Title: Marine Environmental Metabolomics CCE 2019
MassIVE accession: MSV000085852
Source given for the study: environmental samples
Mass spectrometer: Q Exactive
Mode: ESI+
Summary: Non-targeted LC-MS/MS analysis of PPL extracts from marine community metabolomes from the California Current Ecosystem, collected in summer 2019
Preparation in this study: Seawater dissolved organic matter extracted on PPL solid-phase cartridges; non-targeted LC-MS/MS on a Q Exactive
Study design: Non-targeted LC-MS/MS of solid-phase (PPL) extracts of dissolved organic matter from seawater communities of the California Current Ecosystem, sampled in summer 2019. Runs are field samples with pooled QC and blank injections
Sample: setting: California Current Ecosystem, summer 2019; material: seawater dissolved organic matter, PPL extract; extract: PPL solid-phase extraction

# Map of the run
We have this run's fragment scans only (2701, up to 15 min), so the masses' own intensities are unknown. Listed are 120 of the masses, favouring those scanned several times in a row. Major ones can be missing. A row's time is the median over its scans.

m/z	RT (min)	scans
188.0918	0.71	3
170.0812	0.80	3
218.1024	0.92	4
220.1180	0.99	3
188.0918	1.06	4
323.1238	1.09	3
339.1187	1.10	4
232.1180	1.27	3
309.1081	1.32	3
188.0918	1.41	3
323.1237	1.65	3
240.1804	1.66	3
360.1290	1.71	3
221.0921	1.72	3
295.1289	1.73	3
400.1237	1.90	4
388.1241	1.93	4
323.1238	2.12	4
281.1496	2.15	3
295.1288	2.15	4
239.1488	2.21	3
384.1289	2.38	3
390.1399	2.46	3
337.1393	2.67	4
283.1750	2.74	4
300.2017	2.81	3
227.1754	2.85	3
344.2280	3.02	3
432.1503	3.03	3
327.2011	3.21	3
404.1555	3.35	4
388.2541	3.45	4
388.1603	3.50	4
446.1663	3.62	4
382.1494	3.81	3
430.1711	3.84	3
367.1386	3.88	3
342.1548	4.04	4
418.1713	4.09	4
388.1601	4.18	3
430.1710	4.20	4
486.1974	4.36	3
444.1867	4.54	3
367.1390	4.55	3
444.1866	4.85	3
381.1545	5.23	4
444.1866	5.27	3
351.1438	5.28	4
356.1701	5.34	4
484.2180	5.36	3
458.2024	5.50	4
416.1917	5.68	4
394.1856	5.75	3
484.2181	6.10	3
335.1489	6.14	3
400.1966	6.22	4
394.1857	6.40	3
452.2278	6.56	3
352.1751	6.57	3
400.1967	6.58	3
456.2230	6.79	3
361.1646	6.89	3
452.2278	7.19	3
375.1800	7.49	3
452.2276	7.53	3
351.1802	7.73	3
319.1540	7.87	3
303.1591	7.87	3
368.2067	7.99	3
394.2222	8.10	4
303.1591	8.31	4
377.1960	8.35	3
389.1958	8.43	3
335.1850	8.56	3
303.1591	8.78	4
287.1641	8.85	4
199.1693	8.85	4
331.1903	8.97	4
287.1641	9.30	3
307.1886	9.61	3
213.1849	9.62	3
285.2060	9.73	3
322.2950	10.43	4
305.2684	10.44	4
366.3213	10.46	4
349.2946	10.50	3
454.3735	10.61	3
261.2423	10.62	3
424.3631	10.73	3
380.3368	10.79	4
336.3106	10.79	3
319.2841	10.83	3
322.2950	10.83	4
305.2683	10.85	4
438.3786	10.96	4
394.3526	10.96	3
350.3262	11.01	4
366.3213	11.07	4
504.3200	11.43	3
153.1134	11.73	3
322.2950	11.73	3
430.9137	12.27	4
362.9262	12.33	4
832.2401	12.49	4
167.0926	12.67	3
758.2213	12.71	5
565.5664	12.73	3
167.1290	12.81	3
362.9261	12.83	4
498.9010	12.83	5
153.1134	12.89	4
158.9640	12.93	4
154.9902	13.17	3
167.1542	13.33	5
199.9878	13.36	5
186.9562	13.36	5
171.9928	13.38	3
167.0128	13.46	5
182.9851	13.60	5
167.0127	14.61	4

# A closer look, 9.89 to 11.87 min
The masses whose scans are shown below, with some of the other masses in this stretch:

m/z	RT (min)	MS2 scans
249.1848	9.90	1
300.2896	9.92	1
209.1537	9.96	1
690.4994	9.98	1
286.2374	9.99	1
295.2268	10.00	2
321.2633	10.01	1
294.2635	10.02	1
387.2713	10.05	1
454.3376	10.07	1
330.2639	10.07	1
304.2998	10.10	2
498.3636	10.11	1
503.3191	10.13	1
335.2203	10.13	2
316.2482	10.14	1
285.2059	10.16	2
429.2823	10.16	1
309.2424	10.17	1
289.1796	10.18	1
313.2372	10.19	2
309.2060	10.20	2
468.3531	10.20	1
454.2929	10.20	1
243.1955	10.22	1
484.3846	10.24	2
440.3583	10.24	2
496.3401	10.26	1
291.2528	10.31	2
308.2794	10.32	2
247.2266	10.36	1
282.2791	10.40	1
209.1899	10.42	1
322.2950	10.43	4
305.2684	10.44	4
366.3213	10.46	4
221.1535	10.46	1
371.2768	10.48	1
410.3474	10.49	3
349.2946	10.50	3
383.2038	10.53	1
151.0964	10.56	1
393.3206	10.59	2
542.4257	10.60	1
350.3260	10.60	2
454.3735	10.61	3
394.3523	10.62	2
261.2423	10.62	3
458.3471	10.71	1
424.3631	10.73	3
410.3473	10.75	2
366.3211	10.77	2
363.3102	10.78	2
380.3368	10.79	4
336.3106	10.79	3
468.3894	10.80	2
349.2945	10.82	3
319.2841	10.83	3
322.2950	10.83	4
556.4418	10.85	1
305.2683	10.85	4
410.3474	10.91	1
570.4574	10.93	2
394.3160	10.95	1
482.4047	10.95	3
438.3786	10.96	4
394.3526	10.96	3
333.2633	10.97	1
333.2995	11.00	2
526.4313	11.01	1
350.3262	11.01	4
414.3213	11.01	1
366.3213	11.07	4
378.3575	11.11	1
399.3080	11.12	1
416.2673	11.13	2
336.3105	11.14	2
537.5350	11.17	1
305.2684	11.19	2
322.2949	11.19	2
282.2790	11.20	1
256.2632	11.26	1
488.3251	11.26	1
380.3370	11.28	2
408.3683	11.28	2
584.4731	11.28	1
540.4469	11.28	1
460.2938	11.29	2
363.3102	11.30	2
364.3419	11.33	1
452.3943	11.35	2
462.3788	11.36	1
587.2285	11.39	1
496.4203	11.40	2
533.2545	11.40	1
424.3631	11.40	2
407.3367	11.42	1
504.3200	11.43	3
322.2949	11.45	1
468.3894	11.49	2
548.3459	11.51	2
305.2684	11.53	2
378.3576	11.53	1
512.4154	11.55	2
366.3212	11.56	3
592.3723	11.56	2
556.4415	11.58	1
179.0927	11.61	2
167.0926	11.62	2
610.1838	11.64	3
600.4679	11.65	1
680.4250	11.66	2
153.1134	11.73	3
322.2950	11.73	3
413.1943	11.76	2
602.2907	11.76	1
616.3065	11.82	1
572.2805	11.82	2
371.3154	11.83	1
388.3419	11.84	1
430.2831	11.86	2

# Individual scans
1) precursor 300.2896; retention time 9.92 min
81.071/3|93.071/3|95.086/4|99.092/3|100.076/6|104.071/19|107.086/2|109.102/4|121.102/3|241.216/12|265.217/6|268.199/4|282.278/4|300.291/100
Composition C18H38NO2+; not identified further.
Peak assignments: m/z 81.071 C6H9+ | m/z 93.071 C7H9+ | m/z 95.086 C7H11+ | m/z 100.076 C5H10NO+ | m/z 104.071 C4H10NO2+ | m/z 107.086 C8H11+ | m/z 109.102 C8H13+ | m/z 121.102 C9H13+ | m/z 241.216 C15H29O2+ (C3H9N lost) | m/z 300.291 precursor

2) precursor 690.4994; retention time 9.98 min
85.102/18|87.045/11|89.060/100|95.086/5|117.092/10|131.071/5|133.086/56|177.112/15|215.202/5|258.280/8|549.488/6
Ion C33H72NO13+, likely [M+NH4]+ of C33H68O13; structure open. Class: Organooxygen compounds.
Structure candidates for C33H68O13 [M+NH4]+, most likely first: CCCCCCCCCOCCOCCOCCOCCOCCOCCOCCOCCOCCOCCOCCOCCO, p=0.49 | other, p=0.51
Peak assignments: m/z 85.102 C6H13+ | m/z 87.045 C4H7O2+ | m/z 89.060 C4H9O2+ | m/z 95.086 C7H11+ | m/z 117.092 C6H13O2+ | m/z 131.071 C6H11O3+ | m/z 133.086 C6H13O3+ | m/z 177.112 C8H17O4+ | m/z 215.202 C13H27O2+ | m/z 258.280 C16H36NO+

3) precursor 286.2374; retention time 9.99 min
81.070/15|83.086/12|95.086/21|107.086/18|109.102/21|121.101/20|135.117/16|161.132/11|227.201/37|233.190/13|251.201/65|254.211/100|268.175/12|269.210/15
Composition C16H32NO3+; not identified further.
Peak assignments: m/z 81.070 C6H9+ | m/z 83.086 C6H11+ | m/z 95.086 C7H11+ | m/z 107.086 C8H11+ | m/z 109.102 C8H13+ | m/z 121.101 C9H13+ | m/z 135.117 C10H15+ | m/z 227.201 C14H27O2+ (C2H5NO lost) | m/z 233.190 C16H25O+ (2 H2O + NH3 lost) | m/z 251.201 C16H27O2+ (H2O + NH3 lost) | m/z 254.211 C15H28NO2+ (CH4O lost)

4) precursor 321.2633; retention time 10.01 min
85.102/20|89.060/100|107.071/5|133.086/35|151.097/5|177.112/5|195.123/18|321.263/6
Composition C17H37O5+; not identified further. Class: Organooxygen compounds.
Peak assignments: m/z 85.102 C6H13+ | m/z 107.071 C4H11O3+ | m/z 151.097 C6H15O4+ | m/z 195.123 C8H19O5+ | m/z 321.263 precursor

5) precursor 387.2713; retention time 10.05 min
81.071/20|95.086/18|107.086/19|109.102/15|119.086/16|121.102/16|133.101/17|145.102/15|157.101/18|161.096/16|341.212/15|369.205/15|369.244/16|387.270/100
Ion C19H40NaO6+, likely [M+Na]+ of C19H40O6; structure open. This ion alone may not settle the call.
Peak assignments: m/z 81.071 C6H9+ | m/z 95.086 C7H11+ | m/z 107.086 C8H11+ | m/z 109.102 C8H13+ | m/z 119.086 C9H11+ | m/z 121.102 C9H13+ | m/z 133.101 C10H13+ | m/z 145.102 C11H13+ | m/z 157.101 C12H13+ | m/z 161.096 C11H13O+ | m/z 387.270 precursor

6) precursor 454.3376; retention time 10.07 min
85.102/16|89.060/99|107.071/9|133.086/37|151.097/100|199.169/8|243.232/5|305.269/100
Ion C22H48NO8+, likely [M+NH4]+ of C22H44O8; structure open.
Peak assignments: m/z 85.102 C6H13+ | m/z 89.060 C4H9O2+ | m/z 107.071 C4H11O3+ | m/z 133.086 C6H13O3+ | m/z 151.097 C6H15O4+ | m/z 199.169 C12H23O2+ | m/z 243.232 C15H31O2+ | m/z 305.269 C17H37O4+

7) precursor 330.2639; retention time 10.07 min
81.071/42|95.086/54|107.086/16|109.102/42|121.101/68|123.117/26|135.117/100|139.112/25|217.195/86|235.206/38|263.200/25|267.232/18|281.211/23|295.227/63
Composition C18H36NO4+; not identified further.
Peak assignments: m/z 81.071 C6H9+ | m/z 95.086 C7H11+ | m/z 107.086 C8H11+ | m/z 109.102 C8H13+ | m/z 121.101 C9H13+ | m/z 123.117 C9H15+ | m/z 135.117 C10H15+ | m/z 139.112 C9H15O+ | m/z 217.195 C16H25+ | m/z 235.206 C16H27O+ | m/z 263.200 C17H27O2+ | m/z 267.232 C17H31O2+ (CH5NO2 lost) | m/z 281.211 C17H29O3+ | m/z 295.227 C18H31O3+ (H2O + NH3 lost)

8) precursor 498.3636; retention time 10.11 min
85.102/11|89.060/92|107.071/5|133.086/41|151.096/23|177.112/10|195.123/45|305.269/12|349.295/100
Ion C24H52NO9+, likely [M+NH4]+ of C24H48O9; structure open. Class: Organooxygen compounds.
Peak assignments: m/z 85.102 C6H13+ | m/z 89.060 C4H9O2+ | m/z 107.071 C4H11O3+ | m/z 133.086 C6H13O3+ | m/z 151.096 C6H15O4+ | m/z 177.112 C8H17O4+ | m/z 195.123 C8H19O5+ | m/z 305.269 C17H37O4+ | m/z 349.295 C19H41O5+

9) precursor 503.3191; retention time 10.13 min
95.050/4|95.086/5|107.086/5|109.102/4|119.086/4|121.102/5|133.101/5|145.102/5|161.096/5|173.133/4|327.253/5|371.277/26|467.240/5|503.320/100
Elutes with scan 8, and the two masses fit one molecule, C24H48O9, as [M+NH4]+ there and [M+Na]+ here. That would make the ion C24H48NaO9+.
Peak assignments: m/z 95.050 C6H7O+ | m/z 95.086 C7H11+ | m/z 107.086 C8H11+ | m/z 109.102 C8H13+ | m/z 119.086 C9H11+ | m/z 121.102 C9H13+ | m/z 133.101 C10H13+ | m/z 145.102 C11H13+ | m/z 161.096 C11H13O+ | m/z 173.133 C13H17+ | m/z 327.253 C19H35O4+ | m/z 371.277 C19H40NaO5+ | m/z 503.320 precursor

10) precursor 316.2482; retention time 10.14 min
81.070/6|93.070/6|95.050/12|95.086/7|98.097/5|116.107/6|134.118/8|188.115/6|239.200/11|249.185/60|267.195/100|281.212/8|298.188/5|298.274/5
Ion C17H34NO4+, likely [M+NH4]+ of C17H30O4; structure open.
Peak assignments: m/z 81.070 C6H9+ | m/z 93.070 C7H9+ | m/z 95.050 C6H7O+ | m/z 95.086 C7H11+ | m/z 239.200 C15H27O2+ (C2H7NO2 lost) | m/z 249.185 C16H25O2+ | m/z 267.195 C16H27O3+ | m/z 281.212 C17H29O3+ (H2O + NH3 lost)

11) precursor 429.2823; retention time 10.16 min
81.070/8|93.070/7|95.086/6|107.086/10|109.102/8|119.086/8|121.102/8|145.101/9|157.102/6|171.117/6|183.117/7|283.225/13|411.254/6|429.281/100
Ion C21H42NaO7+, likely [M+Na]+ of C21H42O7; structure open. This ion alone may not settle the call.
Peak assignments: m/z 81.070 C6H9+ | m/z 93.070 C7H9+ | m/z 95.086 C7H11+ | m/z 107.086 C8H11+ | m/z 109.102 C8H13+ | m/z 119.086 C9H11+ | m/z 121.102 C9H13+ | m/z 145.101 C11H13+ | m/z 157.102 C12H13+ | m/z 171.117 C13H15+ | m/z 183.117 C14H15+ | m/z 283.225 C15H32NaO3+ | m/z 429.281 precursor

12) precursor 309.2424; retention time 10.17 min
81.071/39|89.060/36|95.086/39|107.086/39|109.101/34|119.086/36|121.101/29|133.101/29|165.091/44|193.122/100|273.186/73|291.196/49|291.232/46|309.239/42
Composition C19H33O3+; not identified further.
Peak assignments: m/z 81.071 C6H9+ | m/z 95.086 C7H11+ | m/z 107.086 C8H11+ | m/z 109.101 C8H13+ | m/z 119.086 C9H11+ | m/z 121.101 C9H13+ | m/z 133.101 C10H13+ | m/z 165.091 C10H13O2+ | m/z 193.122 C12H17O2+ | m/z 291.232 C19H31O2+ (H2O lost)

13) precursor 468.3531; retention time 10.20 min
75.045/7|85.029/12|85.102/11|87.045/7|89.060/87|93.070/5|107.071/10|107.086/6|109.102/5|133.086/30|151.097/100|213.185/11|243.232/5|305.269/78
Ion C23H50NO8+, likely [M+NH4]+ of C23H46O8; structure open. Class: Organooxygen compounds.
Peak assignments: m/z 75.045 C3H7O2+ | m/z 85.029 C4H5O2+ | m/z 85.102 C6H13+ | m/z 87.045 C4H7O2+ | m/z 89.060 C4H9O2+ | m/z 93.070 C7H9+ | m/z 107.071 C4H11O3+ | m/z 107.086 C8H11+ | m/z 109.102 C8H13+ | m/z 133.086 C6H13O3+ | m/z 151.097 C6H15O4+ | m/z 213.185 C13H25O2+ | m/z 243.232 C15H31O2+ | m/z 305.269 C17H37O4+

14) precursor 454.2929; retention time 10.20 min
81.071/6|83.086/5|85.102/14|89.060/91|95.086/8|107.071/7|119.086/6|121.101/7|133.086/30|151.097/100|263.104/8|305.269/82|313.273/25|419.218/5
Composition C21H45NO7P+; not identified further. Class: Glycerophospholipids.
Peak assignments: m/z 81.071 C6H9+ | m/z 83.086 C6H11+ | m/z 85.102 C6H13+ | m/z 89.060 C4H9O2+ | m/z 95.086 C7H11+ | m/z 107.071 C4H11O3+ | m/z 119.086 C9H11+ | m/z 121.101 C9H13+ | m/z 133.086 C6H13O3+ | m/z 151.097 C6H15O4+ | m/z 305.269 C17H37O4+

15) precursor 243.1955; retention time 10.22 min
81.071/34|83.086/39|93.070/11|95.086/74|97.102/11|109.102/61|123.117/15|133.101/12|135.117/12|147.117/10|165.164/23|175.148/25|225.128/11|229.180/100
Ion C14H27O3+, likely [M+H]+ of C14H26O3; structure open.
Structure candidates for C14H26O3 [M+H]+, most likely first: methyl 11-oxotridecanoate, CCC(=O)CCCCCCCCCC(=O)OC, p=0.13 | other, p=0.87
Peak assignments: m/z 81.071 C6H9+ | m/z 83.086 C6H11+ | m/z 93.070 C7H9+ | m/z 95.086 C7H11+ | m/z 97.102 C7H13+ | m/z 109.102 C8H13+ | m/z 123.117 C9H15+ | m/z 133.101 C10H13+ | m/z 147.117 C11H15+ | m/z 165.164 C12H21+ (C2H6O3 lost) | m/z 175.148 C13H19+ | m/z 229.180 C13H25O3+ (CH2 lost)

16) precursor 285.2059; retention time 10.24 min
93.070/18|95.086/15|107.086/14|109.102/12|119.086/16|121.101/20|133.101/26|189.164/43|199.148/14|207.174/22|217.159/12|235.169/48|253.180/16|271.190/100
Ion C16H29O4+, likely [M+H]+ of C16H28O4; structure open.
Peak assignments: m/z 93.070 C7H9+ | m/z 95.086 C7H11+ | m/z 107.086 C8H11+ | m/z 109.102 C8H13+ | m/z 119.086 C9H11+ | m/z 121.101 C9H13+ | m/z 133.101 C10H13+ | m/z 189.164 C14H21+ | m/z 199.148 C15H19+ | m/z 207.174 C14H23O+ (C2H6O3 lost) | m/z 217.159 C15H21O+ | m/z 235.169 C15H23O2+ | m/z 253.180 C15H25O3+ (CH4O lost) | m/z 271.190 C15H27O4+ (CH2 lost)

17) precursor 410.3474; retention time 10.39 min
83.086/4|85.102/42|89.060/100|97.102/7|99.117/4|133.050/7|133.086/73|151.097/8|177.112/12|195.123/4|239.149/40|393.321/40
Tentatively 2-[2-[2-[2-(2-undecoxyethoxy)ethoxy]ethoxy]ethoxy]ethanol, CCCCCCCCCCCOCCOCCOCCOCCOCCO or a related isomer (C21H44O6, [M+NH4]+). Class: Organooxygen compounds.
Peak assignments: m/z 83.086 C6H11+ | m/z 85.102 C6H13+ | m/z 97.102 C7H13+ | m/z 99.117 C7H15+ | m/z 133.050 C5H9O4+ | m/z 151.097 C6H15O4+ | m/z 195.123 C8H19O5+ | m/z 239.149 C10H23O6+ | m/z 393.321 C21H45O6+ (NH3 lost)

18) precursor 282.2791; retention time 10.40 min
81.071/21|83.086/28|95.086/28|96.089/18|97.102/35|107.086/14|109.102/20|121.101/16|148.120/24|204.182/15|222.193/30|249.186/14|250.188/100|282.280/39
Composition C18H36NO+; not identified further. Class: Fatty Acyls. A better scan would help confirm this.
Peak assignments: m/z 81.071 C6H9+ | m/z 83.086 C6H11+ | m/z 95.086 C7H11+ | m/z 97.102 C7H13+ | m/z 107.086 C8H11+ | m/z 109.102 C8H13+ | m/z 121.101 C9H13+ | m/z 282.280 precursor

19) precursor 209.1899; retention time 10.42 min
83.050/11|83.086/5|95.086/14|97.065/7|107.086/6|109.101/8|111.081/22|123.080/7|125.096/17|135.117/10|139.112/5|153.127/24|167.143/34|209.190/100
Composition C14H25O+; not identified further.
Peak assignments: m/z 83.050 C5H7O+ | m/z 83.086 C6H11+ | m/z 95.086 C7H11+ | m/z 97.065 C6H9O+ | m/z 107.086 C8H11+ | m/z 109.101 C8H13+ | m/z 111.081 C7H11O+ (C7H14 lost) | m/z 123.080 C8H11O+ (C6H14 lost) | m/z 125.096 C8H13O+ (C6H12 lost) | m/z 135.117 C10H15+ (C4H10O lost) | m/z 139.112 C9H15O+ (C5H10 lost) | m/z 153.127 C10H17O+ (C4H8 lost) | m/z 167.143 C11H19O+ (C3H6 lost) | m/z 209.190 precursor

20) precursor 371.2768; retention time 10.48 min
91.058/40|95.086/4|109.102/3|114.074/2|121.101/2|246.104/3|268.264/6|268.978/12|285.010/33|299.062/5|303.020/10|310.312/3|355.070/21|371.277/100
Composition C19H40NaO5+; not identified further. This ion alone may not settle the call. Some main peaks are unassigned, so the spectrum may be mixed.

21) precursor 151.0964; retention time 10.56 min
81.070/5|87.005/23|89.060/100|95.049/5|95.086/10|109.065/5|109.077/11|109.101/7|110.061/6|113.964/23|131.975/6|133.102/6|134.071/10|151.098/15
Composition C6H15O4+; not identified further. Class: Organooxygen compounds. Possibly formed in the source.
Peak assignments: m/z 89.060 C4H9O2+ (C2H6O2 lost) | m/z 151.098 precursor

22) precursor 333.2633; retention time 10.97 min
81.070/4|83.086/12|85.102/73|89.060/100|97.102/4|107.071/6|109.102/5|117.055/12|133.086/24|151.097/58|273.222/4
Ion C18H37O5+, likely [M+H]+ of C18H36O5; structure open.
Peak assignments: m/z 81.070 C6H9+ | m/z 83.086 C6H11+ | m/z 85.102 C6H13+ | m/z 97.102 C7H13+ | m/z 107.071 C4H11O3+ | m/z 109.102 C8H13+ | m/z 117.055 C5H9O3+ | m/z 151.097 C6H15O4+

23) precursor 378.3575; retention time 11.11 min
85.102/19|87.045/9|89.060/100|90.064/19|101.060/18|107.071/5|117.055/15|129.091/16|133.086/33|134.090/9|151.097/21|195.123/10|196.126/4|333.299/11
Ion C21H48NO4+, likely [M+NH4]+ of C21H44O4; structure open. Class: Organooxygen compounds.
Structure candidates for C21H44O4 [M+NH4]+, most likely first: 2-[2-(2-pentadecoxyethoxy)ethoxy]ethanol, CCCCCCCCCCCCCCCOCCOCCOCCO, p=0.46 | other, p=0.54
Peak assignments: m/z 85.102 C6H13+ | m/z 87.045 C4H7O2+ | m/z 101.060 C5H9O2+ | m/z 107.071 C4H11O3+ | m/z 117.055 C5H9O3+ | m/z 129.091 C7H13O2+ | m/z 151.097 C6H15O4+

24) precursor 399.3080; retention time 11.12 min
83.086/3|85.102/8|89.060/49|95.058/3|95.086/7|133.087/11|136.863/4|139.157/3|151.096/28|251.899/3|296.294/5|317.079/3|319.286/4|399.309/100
Ion C21H44NaO5+, likely [M+Na]+ of C21H44O5; structure open. Class: Organooxygen compounds. This ion alone may not settle the call.
Peak assignments: m/z 83.086 C6H11+ | m/z 85.102 C6H13+ | m/z 95.086 C7H11+ | m/z 151.096 C6H15O4+ | m/z 319.286 C18H39O4+ (C3H5NaO lost) | m/z 399.309 precursor

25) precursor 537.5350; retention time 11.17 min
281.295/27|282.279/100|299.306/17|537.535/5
Likely N-[2-(hexadecanoylamino)ethyl]hexadecanamide, CCCCCCCCCCCCCCCC(=O)NCCNC(=O)CCCCCCCCCCCCCCC or a close isomer (C34H68N2O2, [M+H]+). Class: Fatty Acyls.
Peak assignments: m/z 281.295 C18H37N2+ | m/z 282.279 C18H36NO+ | m/z 299.306 C18H39N2O+ | m/z 537.535 precursor

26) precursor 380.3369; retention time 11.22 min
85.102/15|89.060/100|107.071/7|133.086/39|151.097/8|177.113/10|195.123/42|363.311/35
Likely 3,6,9,12-Tetraoxatetracosan-1-ol, CCCCCCCCCCCCOCCOCCOCCOCCO or a close isomer (C20H42O5, [M+NH4]+). Class: Organooxygen compounds.
Peak assignments: m/z 85.102 C6H13+ | m/z 107.071 C4H11O3+ | m/z 151.097 C6H15O4+ | m/z 195.123 C8H19O5+ | m/z 363.311 C20H43O5+ (NH3 lost)

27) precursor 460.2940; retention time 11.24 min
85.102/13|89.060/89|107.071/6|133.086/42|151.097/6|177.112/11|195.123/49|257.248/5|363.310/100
Likely CCCCCCCCCCCCOCCOCCOCCOCCOS(=O)(=O)O or a close isomer (C20H42O8S, [M+NH4]+). Class: Organic sulfuric acids and derivatives.
Peak assignments: m/z 85.102 C6H13+ | m/z 89.060 C4H9O2+ | m/z 107.071 C4H11O3+ | m/z 133.086 C6H13O3+ | m/z 151.097 C6H15O4+ | m/z 177.112 C8H17O4+ | m/z 195.123 C8H19O5+ | m/z 257.248 C16H33O2+ | m/z 363.310 C20H43O5+ (H3NO3S lost)

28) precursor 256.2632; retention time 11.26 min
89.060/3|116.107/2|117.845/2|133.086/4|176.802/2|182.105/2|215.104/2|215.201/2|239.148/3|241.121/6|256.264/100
Composition C16H34NO+; not identified further. A better scan would help confirm this.

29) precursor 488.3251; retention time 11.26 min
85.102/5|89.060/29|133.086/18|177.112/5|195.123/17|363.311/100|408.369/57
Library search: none. No formula scored well. Precursor loses SO3 to 408.369. Small ions: 133.086 C6H13O3+, 89.060 C4H9O2+. Often a marker: 133.086 (polyethylene glycol unit), 89.060 (polyethylene glycol unit); isomers are possible.

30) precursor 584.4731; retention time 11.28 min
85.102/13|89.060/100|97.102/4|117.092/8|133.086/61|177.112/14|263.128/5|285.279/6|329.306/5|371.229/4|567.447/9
Tentatively CCCCCCCCCCCCCCOCCOCCOCCOCCOCCOCCOCCOCCO or a related isomer (C30H62O9, [M+NH4]+). Class: Organooxygen compounds.
Peak assignments: m/z 85.102 C6H13+ | m/z 89.060 C4H9O2+ | m/z 97.102 C7H13+ | m/z 117.092 C6H13O2+ | m/z 133.086 C6H13O3+ | m/z 177.112 C8H17O4+ | m/z 285.279 C18H37O2+ | m/z 371.229 C16H35O9+ | m/z 567.447 C30H63O9+ (NH3 lost)

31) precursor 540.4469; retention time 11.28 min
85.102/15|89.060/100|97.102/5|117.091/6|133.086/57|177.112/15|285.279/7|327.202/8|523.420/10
Tentatively CCCCCCCCCCCCCCOCCOCCOCCOCCOCCOCCOCCO or a related isomer (C28H58O8, [M+NH4]+). Class: Organooxygen compounds.
Peak assignments: m/z 85.102 C6H13+ | m/z 97.102 C7H13+ | m/z 117.091 C6H13O2+ | m/z 285.279 C18H37O2+ | m/z 327.202 C14H31O8+

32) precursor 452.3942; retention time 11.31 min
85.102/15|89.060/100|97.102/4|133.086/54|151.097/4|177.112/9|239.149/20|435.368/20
Likely CCCCCCCCCCCCCCOCCOCCOCCOCCOCCO or a close isomer (C24H50O6, [M+NH4]+). Class: Organooxygen compounds.
Peak assignments: m/z 85.102 C6H13+ | m/z 97.102 C7H13+ | m/z 151.097 C6H15O4+ | m/z 239.149 C10H23O6+ | m/z 435.368 C24H51O6+ (NH3 lost)

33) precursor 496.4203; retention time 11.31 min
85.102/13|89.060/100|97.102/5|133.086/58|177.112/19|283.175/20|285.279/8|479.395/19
Tentatively 3,6,9,12,15,18-Hexaoxadotriacontan-1-ol, CCCCCCCCCCCCCCOCCOCCOCCOCCOCCOCCO or a related isomer (C26H54O7, [M+NH4]+). Class: Organooxygen compounds.
Peak assignments: m/z 85.102 C6H13+ | m/z 97.102 C7H13+ | m/z 283.175 C12H27O7+ | m/z 479.395 C26H55O7+ (NH3 lost)

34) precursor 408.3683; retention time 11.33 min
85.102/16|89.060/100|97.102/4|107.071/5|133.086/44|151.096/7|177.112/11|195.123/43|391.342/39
Tentatively 2-[2-[2-(2-tetradecoxyethoxy)ethoxy]ethoxy]ethanol, CCCCCCCCCCCCCCOCCOCCOCCOCCO or a related isomer (C22H46O5, [M+NH4]+). Class: Organooxygen compounds.
Peak assignments: m/z 85.102 C6H13+ | m/z 97.102 C7H13+ | m/z 107.071 C4H11O3+ | m/z 151.096 C6H15O4+ | m/z 195.123 C8H19O5+ | m/z 391.342 C22H47O5+ (NH3 lost)

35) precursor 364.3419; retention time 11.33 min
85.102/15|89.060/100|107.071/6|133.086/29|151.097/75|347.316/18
Tentatively 2-[2-(2-tetradecoxyethoxy)ethoxy]ethanol, CCCCCCCCCCCCCCOCCOCCOCCO or a related isomer (C20H42O4, [M+NH4]+). Class: Organooxygen compounds.
Peak assignments: m/z 85.102 C6H13+ | m/z 107.071 C4H11O3+ | m/z 151.097 C6H15O4+ | m/z 347.316 C20H43O4+ (NH3 lost)

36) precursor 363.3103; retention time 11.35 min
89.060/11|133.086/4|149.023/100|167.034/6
Comes out with scan 26, and together they fit one molecule, C20H42O5, as [M+NH4]+ there and [M+H]+ here. The ion is then C20H43O5+.

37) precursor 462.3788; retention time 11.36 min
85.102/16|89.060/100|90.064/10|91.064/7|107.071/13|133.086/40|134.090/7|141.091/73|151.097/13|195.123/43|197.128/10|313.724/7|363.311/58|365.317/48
Ion C25H52NO6+, likely [M+NH4]+ of C25H48O6; structure open. Class: Fatty Acyls. A better scan would help confirm this.
Peak assignments: m/z 85.102 C6H13+ | m/z 107.071 C4H11O3+ | m/z 141.091 C8H13O2+ | m/z 151.097 C6H15O4+ | m/z 195.123 C8H19O5+ | m/z 363.311 C20H43O5+ (C5H9NO lost)

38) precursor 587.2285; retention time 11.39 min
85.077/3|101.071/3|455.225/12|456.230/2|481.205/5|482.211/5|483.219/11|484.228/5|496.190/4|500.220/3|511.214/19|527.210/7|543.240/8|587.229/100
Ion C35H31N4O5+, likely [M+H]+ of C35H30N4O5; structure open. Class: Tetrapyrroles and derivatives.
Structure candidates for C35H30N4O5 [M+H]+, most likely first: C=CC1=C(C)c2cc3[nH]c(c(C=CC(=O)O)c3C)c3c4nc(cc5[nH]c(cc1n2)c(C)c5C=C)C(C)=C4C(=O)C3C(=O)OC, p=0.44 | other, p=0.56
Peak assignments: m/z 85.077 C4H9N2+ | m/z 101.071 C4H9N2O+ | m/z 455.225 C31H27N4+ | m/z 481.205 C34H27NO2+• | m/z 484.228 C34H30NO2+ | m/z 496.190 C32H24N4O2+• | m/z 511.214 C33H27N4O2+ (C2H4O3 lost) | m/z 543.240 C34H31N4O3+ (CO2 lost) | m/z 587.229 precursor

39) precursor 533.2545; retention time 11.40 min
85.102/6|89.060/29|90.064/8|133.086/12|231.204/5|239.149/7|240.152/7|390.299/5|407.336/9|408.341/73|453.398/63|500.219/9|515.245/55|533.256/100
Best ion formula, uncertain: C33H33N4O3+. A better scan would help confirm this.

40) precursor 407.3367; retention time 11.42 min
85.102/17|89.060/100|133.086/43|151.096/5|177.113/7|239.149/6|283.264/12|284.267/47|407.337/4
Composition C22H47O6+; not identified further. Class: Organooxygen compounds.
Peak assignments: m/z 85.102 C6H13+ | m/z 151.096 C6H15O4+ | m/z 239.149 C10H23O6+ | m/z 407.337 precursor

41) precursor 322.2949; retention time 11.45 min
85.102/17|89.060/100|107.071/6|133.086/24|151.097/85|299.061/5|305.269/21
Tentatively 2-[2-(2-undecoxyethoxy)ethoxy]ethanol, CCCCCCCCCCCOCCOCCOCCO or a related isomer (C17H36O4, [M+NH4]+). Class: Organooxygen compounds.
Peak assignments: m/z 85.102 C6H13+ | m/z 107.071 C4H11O3+ | m/z 151.097 C6H15O4+ | m/z 305.269 C17H37O4+ (NH3 lost)

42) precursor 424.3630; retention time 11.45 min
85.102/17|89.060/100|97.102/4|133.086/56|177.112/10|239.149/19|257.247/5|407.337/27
Likely Laureth-5, CCCCCCCCCCCCOCCOCCOCCOCCOCCO or a close isomer (C22H46O6, [M+NH4]+). Class: Organooxygen compounds.
Peak assignments: m/z 85.102 C6H13+ | m/z 97.102 C7H13+ | m/z 239.149 C10H23O6+ | m/z 407.337 C22H47O6+ (NH3 lost)

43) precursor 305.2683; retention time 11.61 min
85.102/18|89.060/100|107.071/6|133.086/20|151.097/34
Comes out with scan 41, and together they fit one molecule, C17H36O4, as [M+NH4]+ there and [M+H]+ here. Likely 2-[2-(2-undecoxyethoxy)ethoxy]ethanol, CCCCCCCCCCCOCCOCCOCCO or a close isomer (C17H36O4, [M+H]+). Class: Organooxygen compounds.
Peak assignments: m/z 85.102 C6H13+ | m/z 107.071 C4H11O3+ | m/z 151.097 C6H15O4+

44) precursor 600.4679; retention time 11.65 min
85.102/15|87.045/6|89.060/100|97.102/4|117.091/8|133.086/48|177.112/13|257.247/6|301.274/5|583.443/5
Composition C30H66NO10+; not identified further. Class: Organooxygen compounds.
Peak assignments: m/z 85.102 C6H13+ | m/z 87.045 C4H7O2+ | m/z 89.060 C4H9O2+ | m/z 97.102 C7H13+ | m/z 117.091 C6H13O2+ | m/z 133.086 C6H13O3+ | m/z 177.112 C8H17O4+ | m/z 257.247 C16H33O2+ | m/z 301.274 C18H37O3+ | m/z 583.443 C30H63O10+ (NH3 lost)

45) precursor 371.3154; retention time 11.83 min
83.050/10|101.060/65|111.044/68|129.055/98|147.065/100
Neutral formula C22H42O4 ([M+H]+); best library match Di(2-ethylhexyl) adipate, SMILES CCCCC(CC)COC(=O)CCCCC(=O)OCC(CC)CCCC. Compound class: Fatty Acyls.
Peak assignments: m/z 83.050 C5H7O+ | m/z 101.060 C5H9O2+ | m/z 111.044 C6H7O2+ | m/z 129.055 C6H9O3+ | m/z 147.065 C6H11O4+

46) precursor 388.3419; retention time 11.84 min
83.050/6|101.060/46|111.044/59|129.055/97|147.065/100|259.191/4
Comes out with scan 45, and the two masses fit one molecule, C22H42O4, as [M+H]+ there and [M+NH4]+ here. So this ion is probably C22H46NO4+.
Peak assignments: m/z 83.050 C5H7O+ | m/z 101.060 C5H9O2+ | m/z 111.044 C6H7O2+ | m/z 129.055 C6H9O3+ | m/z 147.065 C6H11O4+ | m/z 259.191 C14H27O4+

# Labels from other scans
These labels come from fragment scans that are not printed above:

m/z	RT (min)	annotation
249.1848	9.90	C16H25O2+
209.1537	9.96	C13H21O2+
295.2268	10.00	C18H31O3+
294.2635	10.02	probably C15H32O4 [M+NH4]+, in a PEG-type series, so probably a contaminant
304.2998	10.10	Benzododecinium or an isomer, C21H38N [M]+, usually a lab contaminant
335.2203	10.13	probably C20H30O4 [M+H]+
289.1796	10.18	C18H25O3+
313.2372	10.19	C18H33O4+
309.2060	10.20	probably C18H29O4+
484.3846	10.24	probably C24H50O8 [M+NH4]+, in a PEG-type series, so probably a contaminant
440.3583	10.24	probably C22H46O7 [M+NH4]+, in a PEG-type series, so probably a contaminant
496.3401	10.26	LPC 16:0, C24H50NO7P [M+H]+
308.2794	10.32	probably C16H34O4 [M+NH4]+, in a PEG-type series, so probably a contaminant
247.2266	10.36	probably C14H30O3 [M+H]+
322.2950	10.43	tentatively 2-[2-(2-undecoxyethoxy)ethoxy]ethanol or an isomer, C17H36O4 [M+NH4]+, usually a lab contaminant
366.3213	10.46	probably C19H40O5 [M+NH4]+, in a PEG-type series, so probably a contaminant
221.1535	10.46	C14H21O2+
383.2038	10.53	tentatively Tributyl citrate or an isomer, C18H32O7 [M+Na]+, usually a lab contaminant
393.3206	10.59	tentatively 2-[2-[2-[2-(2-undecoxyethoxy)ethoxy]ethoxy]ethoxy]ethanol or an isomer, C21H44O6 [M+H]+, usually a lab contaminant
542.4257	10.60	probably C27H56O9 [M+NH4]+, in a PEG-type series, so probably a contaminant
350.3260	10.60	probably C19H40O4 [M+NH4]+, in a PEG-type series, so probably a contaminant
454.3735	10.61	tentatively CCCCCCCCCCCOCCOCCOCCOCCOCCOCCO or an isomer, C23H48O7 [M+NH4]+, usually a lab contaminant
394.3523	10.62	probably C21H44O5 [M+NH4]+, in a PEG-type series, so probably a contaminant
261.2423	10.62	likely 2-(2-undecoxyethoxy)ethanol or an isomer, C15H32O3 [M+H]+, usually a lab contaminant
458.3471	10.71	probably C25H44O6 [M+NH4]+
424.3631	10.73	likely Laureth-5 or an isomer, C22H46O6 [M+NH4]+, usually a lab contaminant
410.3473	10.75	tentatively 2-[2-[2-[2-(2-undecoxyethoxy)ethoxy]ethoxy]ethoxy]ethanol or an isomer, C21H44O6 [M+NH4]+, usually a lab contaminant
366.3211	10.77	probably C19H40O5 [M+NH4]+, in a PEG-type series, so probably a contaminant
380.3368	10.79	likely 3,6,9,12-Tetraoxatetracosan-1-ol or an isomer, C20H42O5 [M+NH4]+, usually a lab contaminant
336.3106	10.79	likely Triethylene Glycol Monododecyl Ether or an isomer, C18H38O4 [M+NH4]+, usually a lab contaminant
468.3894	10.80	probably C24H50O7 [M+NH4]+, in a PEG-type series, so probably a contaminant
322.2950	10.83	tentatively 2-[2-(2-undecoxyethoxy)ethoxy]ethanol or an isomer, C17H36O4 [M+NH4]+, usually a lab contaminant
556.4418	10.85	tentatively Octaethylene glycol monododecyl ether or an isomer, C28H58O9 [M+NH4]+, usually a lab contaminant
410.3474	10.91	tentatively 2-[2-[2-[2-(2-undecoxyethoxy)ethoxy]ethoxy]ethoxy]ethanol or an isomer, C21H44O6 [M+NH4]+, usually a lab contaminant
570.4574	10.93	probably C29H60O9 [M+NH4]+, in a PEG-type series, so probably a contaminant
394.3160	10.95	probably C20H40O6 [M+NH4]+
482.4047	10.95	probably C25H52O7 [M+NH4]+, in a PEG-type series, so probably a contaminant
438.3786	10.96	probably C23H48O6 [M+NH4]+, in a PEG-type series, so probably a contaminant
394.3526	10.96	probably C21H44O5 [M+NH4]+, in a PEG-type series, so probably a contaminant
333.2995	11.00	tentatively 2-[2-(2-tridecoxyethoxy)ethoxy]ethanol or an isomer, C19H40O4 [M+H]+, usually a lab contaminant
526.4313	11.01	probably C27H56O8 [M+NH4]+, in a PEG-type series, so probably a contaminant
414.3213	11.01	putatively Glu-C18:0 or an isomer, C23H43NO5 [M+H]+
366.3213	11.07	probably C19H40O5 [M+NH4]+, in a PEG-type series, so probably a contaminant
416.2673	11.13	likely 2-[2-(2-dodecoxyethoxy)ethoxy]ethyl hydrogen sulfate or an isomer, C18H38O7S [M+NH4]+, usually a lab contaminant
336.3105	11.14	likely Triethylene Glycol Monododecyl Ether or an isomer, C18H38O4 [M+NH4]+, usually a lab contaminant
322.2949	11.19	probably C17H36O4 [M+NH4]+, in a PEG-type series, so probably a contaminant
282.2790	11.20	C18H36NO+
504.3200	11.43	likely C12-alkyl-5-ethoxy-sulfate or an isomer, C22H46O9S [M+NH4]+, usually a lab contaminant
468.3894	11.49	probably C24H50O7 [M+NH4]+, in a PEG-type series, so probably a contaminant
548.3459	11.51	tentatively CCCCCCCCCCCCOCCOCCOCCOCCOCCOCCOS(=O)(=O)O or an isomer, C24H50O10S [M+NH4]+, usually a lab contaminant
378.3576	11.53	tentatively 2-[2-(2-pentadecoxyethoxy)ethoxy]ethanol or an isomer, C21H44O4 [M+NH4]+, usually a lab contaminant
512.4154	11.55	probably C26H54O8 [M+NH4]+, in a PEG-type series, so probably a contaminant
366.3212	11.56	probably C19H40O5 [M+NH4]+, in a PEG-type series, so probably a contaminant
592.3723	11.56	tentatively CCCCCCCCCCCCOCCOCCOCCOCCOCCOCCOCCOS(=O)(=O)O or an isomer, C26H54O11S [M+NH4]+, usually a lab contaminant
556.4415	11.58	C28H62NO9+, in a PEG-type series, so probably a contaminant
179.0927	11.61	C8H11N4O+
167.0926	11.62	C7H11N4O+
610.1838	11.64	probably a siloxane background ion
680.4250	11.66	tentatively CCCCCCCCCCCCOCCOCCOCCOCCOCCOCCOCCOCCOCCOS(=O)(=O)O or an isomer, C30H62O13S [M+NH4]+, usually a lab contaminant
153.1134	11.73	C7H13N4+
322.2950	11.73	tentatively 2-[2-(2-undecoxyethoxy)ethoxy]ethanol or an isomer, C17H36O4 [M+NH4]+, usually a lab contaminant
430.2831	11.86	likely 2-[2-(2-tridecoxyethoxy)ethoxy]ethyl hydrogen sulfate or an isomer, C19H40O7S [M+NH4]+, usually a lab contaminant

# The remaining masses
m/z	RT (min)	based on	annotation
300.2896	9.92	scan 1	C18H38NO2+
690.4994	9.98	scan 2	probably C33H68O13 [M+NH4]+
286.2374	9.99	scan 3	C16H32NO3+
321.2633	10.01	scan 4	C17H37O5+
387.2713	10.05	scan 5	probably C19H40O6 [M+Na]+
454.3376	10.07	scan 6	probably C22H44O8 [M+NH4]+
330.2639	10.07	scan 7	C18H36NO4+
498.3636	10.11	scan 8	probably C24H48O9 [M+NH4]+
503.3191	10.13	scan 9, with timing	probably [M+Na]+ of the molecule that gives 498.3636 (C24H48O9)
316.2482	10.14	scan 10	probably C17H30O4 [M+NH4]+
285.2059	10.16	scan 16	probably C16H28O4 [M+H]+
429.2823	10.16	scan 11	probably C21H42O7 [M+Na]+
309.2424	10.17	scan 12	C19H33O3+
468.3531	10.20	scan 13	probably C23H46O8 [M+NH4]+
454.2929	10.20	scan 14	C21H45NO7P+
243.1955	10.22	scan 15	probably C14H26O3 [M+H]+
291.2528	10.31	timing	probably [M+H]+ of the molecule that gives 308.2794 (C16H34O4), in a PEG-type series, so probably a contaminant
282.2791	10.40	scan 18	probably C18H36NO+
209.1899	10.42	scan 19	C14H25O+
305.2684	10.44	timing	probably [M+H]+ of the molecule that gives 322.2950 (tentatively 2-[2-(2-undecoxyethoxy)ethoxy]ethanol or an isomer), usually a lab contaminant
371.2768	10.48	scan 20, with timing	probably [M+Na]+ of the molecule that gives 366.3213 (C19H40O5), in a PEG-type series, so probably a contaminant
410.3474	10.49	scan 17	tentatively 2-[2-[2-[2-(2-undecoxyethoxy)ethoxy]ethoxy]ethoxy]ethanol or an isomer, C21H44O6 [M+NH4]+, usually a lab contaminant
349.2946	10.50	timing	probably [M+H]+ of the molecule that gives 366.3213 (C19H40O5), in a PEG-type series, so probably a contaminant
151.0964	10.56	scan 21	C6H15O4+
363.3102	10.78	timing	probably [M+H]+ of the molecule that gives 380.3368 (likely 3,6,9,12-Tetraoxatetracosan-1-ol or an isomer), usually a lab contaminant
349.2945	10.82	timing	probably [M+H]+ of the molecule that gives 366.3211 (C19H40O5), in a PEG-type series, so probably a contaminant
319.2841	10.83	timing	probably [M+H]+ of the molecule that gives 336.3106 (likely Triethylene Glycol Monododecyl Ether or an isomer), usually a lab contaminant
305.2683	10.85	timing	probably [M+H]+ of the molecule that gives 322.2950 (tentatively 2-[2-(2-undecoxyethoxy)ethoxy]ethanol or an isomer), usually a lab contaminant
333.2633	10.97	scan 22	probably C18H36O5 [M+H]+
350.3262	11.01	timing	probably [M+NH4]+ of the molecule that gives 333.2995 (tentatively 2-[2-(2-tridecoxyethoxy)ethoxy]ethanol or an isomer), usually a lab contaminant
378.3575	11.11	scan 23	probably C21H44O4 [M+NH4]+
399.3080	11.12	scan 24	probably C21H44O5 [M+Na]+
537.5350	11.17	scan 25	likely N-[2-(hexadecanoylamino)ethyl]hexadecanamide or an isomer, C34H68N2O2 [M+H]+, usually a lab contaminant
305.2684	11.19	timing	probably [M+H]+ of the molecule that gives 322.2949 (C17H36O4), in a PEG-type series, so probably a contaminant
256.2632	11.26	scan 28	probably C16H34NO+
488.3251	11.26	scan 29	unknown
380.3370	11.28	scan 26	likely 3,6,9,12-Tetraoxatetracosan-1-ol or an isomer, C20H42O5 [M+NH4]+, usually a lab contaminant
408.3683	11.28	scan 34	tentatively 2-[2-[2-(2-tetradecoxyethoxy)ethoxy]ethoxy]ethanol or an isomer, C22H46O5 [M+NH4]+, usually a lab contaminant
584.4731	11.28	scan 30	tentatively CCCCCCCCCCCCCCOCCOCCOCCOCCOCCOCCOCCOCCO or an isomer, C30H62O9 [M+NH4]+, usually a lab contaminant
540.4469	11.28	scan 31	tentatively CCCCCCCCCCCCCCOCCOCCOCCOCCOCCOCCOCCO or an isomer, C28H58O8 [M+NH4]+, usually a lab contaminant
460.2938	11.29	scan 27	likely CCCCCCCCCCCCOCCOCCOCCOCCOS(=O)(=O)O or an isomer, C20H42O8S [M+NH4]+, usually a lab contaminant
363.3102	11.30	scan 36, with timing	probably [M+H]+ of the molecule that gives 380.3370 (likely 3,6,9,12-Tetraoxatetracosan-1-ol or an isomer), usually a lab contaminant
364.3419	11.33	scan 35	tentatively 2-[2-(2-tetradecoxyethoxy)ethoxy]ethanol or an isomer, C20H42O4 [M+NH4]+, usually a lab contaminant
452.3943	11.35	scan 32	likely CCCCCCCCCCCCCCOCCOCCOCCOCCOCCO or an isomer, C24H50O6 [M+NH4]+, usually a lab contaminant
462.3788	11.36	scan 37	probably C25H48O6 [M+NH4]+
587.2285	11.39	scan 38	probably C35H30N4O5 [M+H]+
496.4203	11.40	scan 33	tentatively 3,6,9,12,15,18-Hexaoxadotriacontan-1-ol or an isomer, C26H54O7 [M+NH4]+, usually a lab contaminant
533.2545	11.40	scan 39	tentatively C33H33N4O3+
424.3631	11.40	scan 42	likely Laureth-5 or an isomer, C22H46O6 [M+NH4]+, usually a lab contaminant
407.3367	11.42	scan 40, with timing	probably [M+H]+ of the molecule that gives 424.3631 (likely Laureth-5 or an isomer), usually a lab contaminant
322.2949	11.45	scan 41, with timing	probably [M+NH4]+ of the molecule that gives 305.2684 (likely 2-[2-(2-undecoxyethoxy)ethoxy]ethanol or an isomer), usually a lab contaminant
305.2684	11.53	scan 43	likely 2-[2-(2-undecoxyethoxy)ethoxy]ethanol or an isomer, C17H36O4 [M+H]+, usually a lab contaminant
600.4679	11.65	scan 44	C30H66NO10+, in a PEG-type series, so probably a contaminant
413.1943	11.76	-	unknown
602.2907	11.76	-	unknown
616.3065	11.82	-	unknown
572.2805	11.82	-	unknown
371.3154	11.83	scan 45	putatively Di(2-ethylhexyl) adipate, C22H42O4 [M+H]+, usually a lab contaminant
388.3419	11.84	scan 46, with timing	probably [M+NH4]+ of the molecule that gives 371.3154 (putatively Di(2-ethylhexyl) adipate), usually a lab contaminant

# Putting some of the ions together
- At 10.11 min, 2 masses probably come from one molecule, C24H48O9: 498.3636 [M+NH4]+ and 503.3191 [M+Na]+.
- At 10.32 min, 2 masses probably come from one molecule, C16H34O4, in a PEG-type series, so probably a contaminant: 308.2794 [M+NH4]+ and 291.2528 [M+H]+.
- At 10.43 min, 2 masses probably come from one molecule, tentatively 2-[2-(2-undecoxyethoxy)ethoxy]ethanol or an isomer (C17H36O4), usually a lab contaminant: 322.2950 [M+NH4]+ and 305.2684 [M+H]+.
- At 10.46 min, 3 masses probably come from one molecule, C19H40O5, in a PEG-type series, so probably a contaminant: 366.3213 [M+NH4]+, 349.2946 [M+H]+ and 371.2768 [M+Na]+.
- At 10.77 min, 2 masses probably come from one molecule, C19H40O5, in a PEG-type series, so probably a contaminant: 366.3211 [M+NH4]+ and 349.2945 [M+H]+.
- At 10.79 min, 2 masses probably come from one molecule, likely 3,6,9,12-Tetraoxatetracosan-1-ol or an isomer (C20H42O5), usually a lab contaminant: 380.3368 [M+NH4]+ and 363.3102 [M+H]+.
- At 10.79 min, 2 masses probably come from one molecule, likely Triethylene Glycol Monododecyl Ether or an isomer (C18H38O4), usually a lab contaminant: 336.3106 [M+NH4]+ and 319.2841 [M+H]+.
- At 10.83 min, 2 masses probably come from one molecule, tentatively 2-[2-(2-undecoxyethoxy)ethoxy]ethanol or an isomer (C17H36O4), usually a lab contaminant: 322.2950 [M+NH4]+ and 305.2683 [M+H]+.
- At 11.00 min, 2 masses probably come from one molecule, tentatively 2-[2-(2-tridecoxyethoxy)ethoxy]ethanol or an isomer (C19H40O4), usually a lab contaminant: 333.2995 [M+H]+ and 350.3262 [M+NH4]+.
- At 11.19 min, 2 masses probably come from one molecule, C17H36O4, in a PEG-type series, so probably a contaminant: 322.2949 [M+NH4]+ and 305.2684 [M+H]+.
- At 11.28 min, 2 masses probably come from one molecule, likely 3,6,9,12-Tetraoxatetracosan-1-ol or an isomer (C20H42O5), usually a lab contaminant: 380.3370 [M+NH4]+ and 363.3102 [M+H]+.
- At 11.40 min, 2 masses probably come from one molecule, likely Laureth-5 or an isomer (C22H46O6), usually a lab contaminant: 424.3631 [M+NH4]+ and 407.3367 [M+H]+.
- At 11.53 min, 2 masses probably come from one molecule, likely 2-[2-(2-undecoxyethoxy)ethoxy]ethanol or an isomer (C17H36O4), usually a lab contaminant: 305.2684 [M+H]+ and 322.2949 [M+NH4]+.
- At 11.83 min, 2 masses probably come from one molecule, putatively Di(2-ethylhexyl) adipate (C22H42O4), usually a lab contaminant: 371.3154 [M+H]+ and 388.3419 [M+NH4]+.